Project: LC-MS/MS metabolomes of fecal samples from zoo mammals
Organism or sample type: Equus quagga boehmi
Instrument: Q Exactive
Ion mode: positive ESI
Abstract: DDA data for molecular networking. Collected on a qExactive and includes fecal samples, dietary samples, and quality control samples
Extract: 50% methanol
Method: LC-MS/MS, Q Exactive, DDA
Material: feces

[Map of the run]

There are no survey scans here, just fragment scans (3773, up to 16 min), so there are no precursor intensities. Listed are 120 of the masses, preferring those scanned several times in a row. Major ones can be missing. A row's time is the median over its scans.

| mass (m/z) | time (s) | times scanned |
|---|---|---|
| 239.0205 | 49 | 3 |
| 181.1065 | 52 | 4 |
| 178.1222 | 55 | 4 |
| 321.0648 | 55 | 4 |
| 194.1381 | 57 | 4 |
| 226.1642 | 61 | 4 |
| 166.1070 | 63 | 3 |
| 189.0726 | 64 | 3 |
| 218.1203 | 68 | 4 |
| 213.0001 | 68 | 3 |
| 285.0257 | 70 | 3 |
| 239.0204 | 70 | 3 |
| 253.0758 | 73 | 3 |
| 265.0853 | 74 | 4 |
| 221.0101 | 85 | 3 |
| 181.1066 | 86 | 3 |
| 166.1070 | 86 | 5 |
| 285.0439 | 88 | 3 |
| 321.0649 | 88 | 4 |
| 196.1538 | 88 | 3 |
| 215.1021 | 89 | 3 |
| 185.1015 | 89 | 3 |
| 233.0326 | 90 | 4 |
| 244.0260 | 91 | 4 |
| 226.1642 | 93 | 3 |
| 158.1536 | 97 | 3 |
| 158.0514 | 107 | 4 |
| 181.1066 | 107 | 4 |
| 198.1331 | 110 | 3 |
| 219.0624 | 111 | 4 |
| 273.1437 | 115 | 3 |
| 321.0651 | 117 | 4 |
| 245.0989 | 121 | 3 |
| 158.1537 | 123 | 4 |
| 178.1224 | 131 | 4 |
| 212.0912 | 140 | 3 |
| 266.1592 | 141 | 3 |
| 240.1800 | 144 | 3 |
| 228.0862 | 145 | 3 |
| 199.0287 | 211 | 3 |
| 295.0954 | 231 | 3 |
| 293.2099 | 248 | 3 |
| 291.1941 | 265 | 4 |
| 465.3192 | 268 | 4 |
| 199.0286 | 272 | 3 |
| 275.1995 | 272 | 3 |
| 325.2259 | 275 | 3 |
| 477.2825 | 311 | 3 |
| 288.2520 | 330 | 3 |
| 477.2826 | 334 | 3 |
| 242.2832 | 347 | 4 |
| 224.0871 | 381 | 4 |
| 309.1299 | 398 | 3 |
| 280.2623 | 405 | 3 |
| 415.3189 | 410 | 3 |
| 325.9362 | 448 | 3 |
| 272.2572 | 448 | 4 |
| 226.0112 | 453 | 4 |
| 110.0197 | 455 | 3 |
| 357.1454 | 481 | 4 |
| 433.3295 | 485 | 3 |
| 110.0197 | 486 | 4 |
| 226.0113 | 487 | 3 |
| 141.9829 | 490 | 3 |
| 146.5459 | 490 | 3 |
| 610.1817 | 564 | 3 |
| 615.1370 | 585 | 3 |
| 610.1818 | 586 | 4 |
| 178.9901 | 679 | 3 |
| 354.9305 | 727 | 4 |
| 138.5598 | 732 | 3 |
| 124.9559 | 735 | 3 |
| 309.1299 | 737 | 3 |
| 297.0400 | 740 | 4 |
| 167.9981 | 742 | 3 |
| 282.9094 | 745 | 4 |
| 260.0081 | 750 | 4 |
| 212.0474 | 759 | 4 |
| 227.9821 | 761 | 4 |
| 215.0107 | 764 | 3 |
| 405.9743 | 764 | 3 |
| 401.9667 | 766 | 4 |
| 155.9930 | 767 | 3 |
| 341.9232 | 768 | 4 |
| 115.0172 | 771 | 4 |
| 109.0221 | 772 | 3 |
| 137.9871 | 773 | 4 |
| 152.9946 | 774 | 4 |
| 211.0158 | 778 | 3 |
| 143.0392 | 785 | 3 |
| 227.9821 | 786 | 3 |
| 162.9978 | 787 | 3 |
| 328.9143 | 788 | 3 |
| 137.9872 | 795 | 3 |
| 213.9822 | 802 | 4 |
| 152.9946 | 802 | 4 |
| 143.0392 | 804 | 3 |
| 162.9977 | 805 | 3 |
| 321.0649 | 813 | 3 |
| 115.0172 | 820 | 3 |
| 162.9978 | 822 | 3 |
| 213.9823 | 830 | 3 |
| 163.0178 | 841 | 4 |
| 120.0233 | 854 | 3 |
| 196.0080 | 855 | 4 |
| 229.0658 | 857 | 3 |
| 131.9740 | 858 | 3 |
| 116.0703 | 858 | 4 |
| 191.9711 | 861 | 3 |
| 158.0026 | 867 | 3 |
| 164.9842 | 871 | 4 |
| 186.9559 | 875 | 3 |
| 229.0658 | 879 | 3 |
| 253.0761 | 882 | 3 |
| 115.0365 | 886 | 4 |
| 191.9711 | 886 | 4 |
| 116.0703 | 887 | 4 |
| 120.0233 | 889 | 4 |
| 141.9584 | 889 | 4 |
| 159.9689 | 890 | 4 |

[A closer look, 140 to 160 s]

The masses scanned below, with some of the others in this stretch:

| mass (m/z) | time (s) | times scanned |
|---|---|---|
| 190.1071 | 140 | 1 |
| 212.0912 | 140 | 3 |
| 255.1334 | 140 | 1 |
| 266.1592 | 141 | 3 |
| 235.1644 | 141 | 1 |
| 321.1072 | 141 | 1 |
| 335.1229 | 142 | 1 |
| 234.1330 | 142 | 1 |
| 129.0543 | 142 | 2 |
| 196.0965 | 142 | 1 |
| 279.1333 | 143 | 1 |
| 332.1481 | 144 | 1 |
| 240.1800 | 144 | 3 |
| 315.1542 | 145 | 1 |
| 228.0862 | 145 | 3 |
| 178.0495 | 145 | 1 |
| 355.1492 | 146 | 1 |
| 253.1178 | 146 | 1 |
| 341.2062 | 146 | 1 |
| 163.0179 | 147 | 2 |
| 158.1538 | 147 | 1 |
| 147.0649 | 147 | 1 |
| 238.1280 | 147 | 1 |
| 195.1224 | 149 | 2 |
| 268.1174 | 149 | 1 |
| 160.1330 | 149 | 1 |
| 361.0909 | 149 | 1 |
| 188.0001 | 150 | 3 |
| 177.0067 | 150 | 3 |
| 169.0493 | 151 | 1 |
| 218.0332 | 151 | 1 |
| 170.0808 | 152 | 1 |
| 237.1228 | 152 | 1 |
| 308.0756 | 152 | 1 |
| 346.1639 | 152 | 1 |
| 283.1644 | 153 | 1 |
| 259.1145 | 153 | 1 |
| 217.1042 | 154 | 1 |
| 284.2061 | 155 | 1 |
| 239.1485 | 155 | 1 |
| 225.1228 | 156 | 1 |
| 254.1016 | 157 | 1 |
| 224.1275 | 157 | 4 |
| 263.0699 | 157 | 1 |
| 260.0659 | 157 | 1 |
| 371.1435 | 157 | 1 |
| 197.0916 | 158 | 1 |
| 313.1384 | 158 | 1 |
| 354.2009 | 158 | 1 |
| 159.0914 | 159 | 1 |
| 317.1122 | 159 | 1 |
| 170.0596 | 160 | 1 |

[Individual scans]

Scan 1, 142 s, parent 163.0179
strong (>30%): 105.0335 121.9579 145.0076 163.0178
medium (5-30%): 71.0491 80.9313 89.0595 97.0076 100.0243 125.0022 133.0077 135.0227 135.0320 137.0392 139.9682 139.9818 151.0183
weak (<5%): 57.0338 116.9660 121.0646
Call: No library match. No formula scored well. Neutral losses: H2O to 145.0076, CH2O to 133.0077. Fragments with one fitting formula: 71.0491 C4H7O+.

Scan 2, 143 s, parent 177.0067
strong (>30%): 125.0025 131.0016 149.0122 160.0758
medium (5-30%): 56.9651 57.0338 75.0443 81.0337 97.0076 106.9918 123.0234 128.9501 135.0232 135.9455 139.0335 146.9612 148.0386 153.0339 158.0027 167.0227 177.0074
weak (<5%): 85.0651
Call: Likely calcium adduct ion: CaC5H8NO2Na+. Estimated probability 0.93.

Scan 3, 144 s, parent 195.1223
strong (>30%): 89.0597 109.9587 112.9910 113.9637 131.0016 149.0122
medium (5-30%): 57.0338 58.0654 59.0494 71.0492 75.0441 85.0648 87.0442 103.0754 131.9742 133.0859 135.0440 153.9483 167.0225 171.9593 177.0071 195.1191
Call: Peaks explained: 89.0597 C4H9O2+, 75.0441 C3H7O2+, 59.0494 C3H7O+, 57.0338 C3H5O+. Best ion formula, uncertain: C8H19O5+. Much of the strong signal is not assigned to this ion.

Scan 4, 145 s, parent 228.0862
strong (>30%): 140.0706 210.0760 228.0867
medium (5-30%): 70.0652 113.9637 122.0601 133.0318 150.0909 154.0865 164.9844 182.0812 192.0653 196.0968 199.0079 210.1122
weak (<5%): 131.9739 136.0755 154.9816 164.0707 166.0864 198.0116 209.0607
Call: Ion formula C10H14NO5+; adduct and structure open. Estimated probability 0.99.

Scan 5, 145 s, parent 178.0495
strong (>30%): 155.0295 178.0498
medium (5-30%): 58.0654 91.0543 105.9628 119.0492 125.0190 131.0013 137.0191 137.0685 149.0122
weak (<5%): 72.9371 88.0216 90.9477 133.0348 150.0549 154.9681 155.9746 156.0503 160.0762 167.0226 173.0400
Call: Ion formula C9H8NO3+; adduct and structure open. Possibly formed in the source.

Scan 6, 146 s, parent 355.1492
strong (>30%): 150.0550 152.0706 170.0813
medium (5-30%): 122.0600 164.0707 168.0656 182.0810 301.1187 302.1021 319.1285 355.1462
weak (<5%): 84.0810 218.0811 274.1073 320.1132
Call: C16H23N2O7+; most likely C16H22N2O7 as [M+H]+. No structure assigned. Estimated probability 0.76.

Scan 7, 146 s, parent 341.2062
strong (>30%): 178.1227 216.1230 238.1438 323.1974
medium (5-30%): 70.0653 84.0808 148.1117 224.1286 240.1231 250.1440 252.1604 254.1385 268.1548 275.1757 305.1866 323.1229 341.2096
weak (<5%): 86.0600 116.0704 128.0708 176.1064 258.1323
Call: C17H29N2O5+; most likely C17H28N2O5 as [M+H]+. No structure assigned. Estimated probability 0.93.

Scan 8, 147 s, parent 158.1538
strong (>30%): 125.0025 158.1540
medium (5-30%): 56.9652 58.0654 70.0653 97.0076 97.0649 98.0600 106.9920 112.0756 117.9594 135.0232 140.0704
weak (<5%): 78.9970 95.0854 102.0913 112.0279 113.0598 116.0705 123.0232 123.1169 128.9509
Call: Best ion formula, uncertain: C9H20NO+. Possibly formed in the source. Much of the strong signal is not assigned to this ion.

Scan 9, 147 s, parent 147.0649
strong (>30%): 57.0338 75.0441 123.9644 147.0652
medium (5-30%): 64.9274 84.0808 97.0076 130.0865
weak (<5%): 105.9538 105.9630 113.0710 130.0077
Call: C6H11O4+; most likely C6H10O4 as [M+H]+. No structure assigned. Estimated probability 0.73.
Possible structures for C6H10O4 [M+H]+ (probability): 2-oxopropyl 2-hydroxypropanoate, CC(=O)COC(=O)C(C)O, p=5%; propanoyl propaneperoxoate, CCC(=O)OOC(=O)CC, p=4%; 3-oxopropyl 3-hydroxypropanoate, O=CCCOC(=O)CCO, p=4%; 3-oxopropyl 2-hydroxypropanoate, CC(O)C(=O)OCCC=O, p=3%; other, p=84%

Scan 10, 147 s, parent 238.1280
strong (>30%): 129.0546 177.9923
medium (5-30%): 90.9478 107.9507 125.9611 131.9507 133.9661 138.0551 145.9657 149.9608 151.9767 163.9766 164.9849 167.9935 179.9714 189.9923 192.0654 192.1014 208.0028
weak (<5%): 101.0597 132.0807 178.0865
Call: Best ion formula, uncertain: C9H20NO6+. This ion alone may not settle the call. Much of the strong signal is not assigned to this ion.

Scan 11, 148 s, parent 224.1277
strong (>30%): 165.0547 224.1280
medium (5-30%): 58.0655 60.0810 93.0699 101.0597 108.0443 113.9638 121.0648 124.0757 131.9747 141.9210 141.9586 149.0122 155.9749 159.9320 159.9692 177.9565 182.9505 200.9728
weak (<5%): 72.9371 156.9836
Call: Best ion formula, uncertain: C12H18NO3+. This scan alone may not settle the call.

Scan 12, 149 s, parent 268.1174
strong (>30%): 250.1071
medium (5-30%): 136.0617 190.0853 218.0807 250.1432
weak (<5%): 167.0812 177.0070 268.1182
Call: C13H18NO5+; most likely C13H17NO5 as [M+H]+. No structure assigned. Estimated probability 0.82.

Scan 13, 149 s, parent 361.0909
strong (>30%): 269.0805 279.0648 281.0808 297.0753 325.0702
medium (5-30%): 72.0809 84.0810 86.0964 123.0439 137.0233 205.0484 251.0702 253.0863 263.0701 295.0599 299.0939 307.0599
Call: C18H17O8+; most likely C18H16O8 as [M+H]+. No structure assigned. Estimated probability 0.71.

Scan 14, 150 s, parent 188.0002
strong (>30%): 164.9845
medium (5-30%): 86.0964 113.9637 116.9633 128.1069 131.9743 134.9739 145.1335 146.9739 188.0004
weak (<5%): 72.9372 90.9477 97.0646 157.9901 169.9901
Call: Likely iron adduct ion: FeC5H10NO3+. Estimated probability 0.91.

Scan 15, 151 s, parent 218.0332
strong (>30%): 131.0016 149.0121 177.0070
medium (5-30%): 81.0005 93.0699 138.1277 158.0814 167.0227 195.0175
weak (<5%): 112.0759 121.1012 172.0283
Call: Reads as metal adduct ion. Estimated probability 0.84.

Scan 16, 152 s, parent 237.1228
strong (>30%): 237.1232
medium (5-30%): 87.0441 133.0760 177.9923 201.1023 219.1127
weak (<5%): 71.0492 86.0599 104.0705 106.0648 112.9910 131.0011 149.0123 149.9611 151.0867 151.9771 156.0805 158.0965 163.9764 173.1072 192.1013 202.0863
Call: Ion formula C12H17N2O3+; adduct and structure open. This scan alone may not settle the call. Estimated probability 0.90.

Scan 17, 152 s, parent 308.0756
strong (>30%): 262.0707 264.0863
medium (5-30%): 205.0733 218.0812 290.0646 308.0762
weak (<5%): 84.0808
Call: Fragment formulas: 264.0863 C13H14NO5+, 262.0707 C13H12NO5+, 218.0812 C12H12NO3+. C14H14NO7+; most likely C14H13NO7 as [M+H]+. No structure assigned. Estimated probability 0.89.
Possible structures for C14H13NO7 [M+H]+ (probability): CCC1(O)C(=O)OCc2c1cc1n(c2=O)CC(C(=O)O)=C1O, p=10%; other, p=90%

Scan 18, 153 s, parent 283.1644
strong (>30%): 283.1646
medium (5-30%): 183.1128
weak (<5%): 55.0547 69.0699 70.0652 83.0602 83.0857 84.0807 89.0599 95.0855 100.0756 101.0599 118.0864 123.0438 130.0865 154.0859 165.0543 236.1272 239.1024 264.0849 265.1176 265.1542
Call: Best ion formula, uncertain: C14H23N2O4+. This ion alone may not settle the call. Estimated probability 0.66.

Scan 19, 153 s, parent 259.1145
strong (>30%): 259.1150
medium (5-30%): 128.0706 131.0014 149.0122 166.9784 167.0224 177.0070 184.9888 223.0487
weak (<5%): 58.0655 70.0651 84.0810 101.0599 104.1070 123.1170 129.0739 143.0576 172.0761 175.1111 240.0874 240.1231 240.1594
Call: Best ion formula, uncertain: C10H20NaO6+. This ion alone may not settle the call.

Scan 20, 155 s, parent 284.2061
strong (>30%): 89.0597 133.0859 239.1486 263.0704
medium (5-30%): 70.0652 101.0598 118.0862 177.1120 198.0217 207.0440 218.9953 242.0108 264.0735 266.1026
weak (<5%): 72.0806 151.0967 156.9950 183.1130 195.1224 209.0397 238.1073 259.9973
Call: C12H30NO6+; most likely C12H26O6 as [M+NH4]+. No structure assigned. Estimated probability 0.86. Likely class: Organooxygen compounds. This scan alone may not settle the call.
Possible structures for C12H26O6 [M+NH4]+ (probability): 3,6,9,12,15-Pentaoxaheptadecan-1-ol, CCOCCOCCOCCOCCOCCO, p=49%; other, p=51%

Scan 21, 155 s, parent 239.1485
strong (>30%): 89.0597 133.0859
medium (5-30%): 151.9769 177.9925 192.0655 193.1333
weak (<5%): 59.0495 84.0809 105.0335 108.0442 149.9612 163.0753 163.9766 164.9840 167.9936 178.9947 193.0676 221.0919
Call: Peaks explained: 133.0859 C6H13O3+, 105.0335 C7H5O+, 89.0597 C4H9O2+. C10H23O6+; most likely C10H22O6 as [M+H]+. No structure assigned. Estimated probability 0.83.
Possible structures for C10H22O6 [M+H]+ (probability): pentaethylene glycol, OCCOCCOCCOCCOCCO, p=35%; other, p=65%

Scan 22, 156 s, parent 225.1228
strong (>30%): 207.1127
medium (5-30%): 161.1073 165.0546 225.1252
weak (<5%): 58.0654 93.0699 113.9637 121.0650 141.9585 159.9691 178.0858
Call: Assigned ions: 207.1127 C11H15N2O2+, 165.0546 C9H9O3+, 161.1073 C10H13N2+, 121.0650 C8H9O+. C11H17N2O3+; most likely C11H16N2O3 as [M+H]+. No structure assigned. Estimated probability 0.89.

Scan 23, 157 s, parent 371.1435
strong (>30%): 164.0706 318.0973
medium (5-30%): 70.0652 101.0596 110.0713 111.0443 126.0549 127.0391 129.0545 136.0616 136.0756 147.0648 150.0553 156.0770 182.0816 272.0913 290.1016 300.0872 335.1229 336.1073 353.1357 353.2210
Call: Ion formula C16H23N2O8+; adduct and structure open. Estimated probability 0.95.

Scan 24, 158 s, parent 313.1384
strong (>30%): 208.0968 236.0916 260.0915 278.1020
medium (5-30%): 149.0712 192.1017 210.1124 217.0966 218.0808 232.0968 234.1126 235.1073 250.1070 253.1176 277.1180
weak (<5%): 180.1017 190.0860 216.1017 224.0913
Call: Assigned ions: 278.1020 C14H16NO5+, 260.0915 C14H14NO4+, 236.0916 C12H14NO4+. C14H21N2O6+; most likely C14H20N2O6 as [M+H]+. No structure assigned. Estimated probability 0.83.

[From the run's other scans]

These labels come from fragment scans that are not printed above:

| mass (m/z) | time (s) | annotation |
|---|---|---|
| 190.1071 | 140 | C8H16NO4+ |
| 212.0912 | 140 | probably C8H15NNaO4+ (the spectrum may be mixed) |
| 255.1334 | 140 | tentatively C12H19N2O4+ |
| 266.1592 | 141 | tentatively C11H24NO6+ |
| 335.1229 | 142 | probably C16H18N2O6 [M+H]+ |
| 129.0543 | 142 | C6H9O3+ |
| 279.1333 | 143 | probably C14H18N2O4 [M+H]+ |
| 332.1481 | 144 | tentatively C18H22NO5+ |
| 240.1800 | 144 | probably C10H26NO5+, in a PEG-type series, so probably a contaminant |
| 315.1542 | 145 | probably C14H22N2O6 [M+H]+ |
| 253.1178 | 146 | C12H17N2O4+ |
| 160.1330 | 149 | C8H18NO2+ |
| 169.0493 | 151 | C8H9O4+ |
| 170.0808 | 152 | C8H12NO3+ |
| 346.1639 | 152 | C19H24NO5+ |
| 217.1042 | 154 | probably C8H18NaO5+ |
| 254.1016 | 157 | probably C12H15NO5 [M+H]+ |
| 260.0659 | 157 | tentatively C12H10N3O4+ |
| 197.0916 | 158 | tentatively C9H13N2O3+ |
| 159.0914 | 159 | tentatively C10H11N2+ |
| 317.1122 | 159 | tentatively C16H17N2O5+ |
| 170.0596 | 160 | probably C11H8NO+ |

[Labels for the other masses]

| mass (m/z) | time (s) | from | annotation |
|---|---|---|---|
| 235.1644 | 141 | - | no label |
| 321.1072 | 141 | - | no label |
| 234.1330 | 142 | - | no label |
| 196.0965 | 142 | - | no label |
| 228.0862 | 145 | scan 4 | C10H14NO5+ |
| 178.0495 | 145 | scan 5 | probably C9H8NO3+ |
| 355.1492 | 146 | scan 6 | probably C16H22N2O7 [M+H]+ |
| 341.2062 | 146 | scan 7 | probably C17H28N2O5 [M+H]+ |
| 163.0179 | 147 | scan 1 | no label |
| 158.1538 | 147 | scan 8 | tentatively C9H20NO+ (the spectrum may be mixed) |
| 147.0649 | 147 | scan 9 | probably C6H10O4 [M+H]+ |
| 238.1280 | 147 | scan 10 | tentatively C9H20NO6+ (the spectrum may be mixed) |
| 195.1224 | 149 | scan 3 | tentatively C8H19O5+ (the spectrum may be mixed) |
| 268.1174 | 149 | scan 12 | probably C13H17NO5 [M+H]+ |
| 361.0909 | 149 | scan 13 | probably C18H16O8 [M+H]+ |
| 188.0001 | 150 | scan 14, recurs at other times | probably an iron adduct ion (perhaps background, or a peak's tail) |
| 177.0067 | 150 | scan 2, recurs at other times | probably a calcium adduct ion (perhaps background, or a peak's tail) |
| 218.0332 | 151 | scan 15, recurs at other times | probably a metal adduct ion (perhaps background, or a peak's tail) |
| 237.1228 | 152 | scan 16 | probably C12H17N2O3+ |
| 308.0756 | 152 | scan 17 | probably C14H13NO7 [M+H]+ |
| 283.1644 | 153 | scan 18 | tentatively C14H23N2O4+ |
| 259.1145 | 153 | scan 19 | tentatively C10H20NaO6+ |
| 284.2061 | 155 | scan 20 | probably C12H26O6 [M+NH4]+, in a PEG-type series, so probably a contaminant |
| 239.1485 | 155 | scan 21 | probably C10H22O6 [M+H]+ |
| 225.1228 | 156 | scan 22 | probably C11H16N2O3 [M+H]+ |
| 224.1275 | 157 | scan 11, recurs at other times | tentatively C12H18NO3+ (perhaps background, or a peak's tail) |
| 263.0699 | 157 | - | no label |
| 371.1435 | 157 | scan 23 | C16H23N2O8+ |
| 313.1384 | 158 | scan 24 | probably C14H20N2O6 [M+H]+ |
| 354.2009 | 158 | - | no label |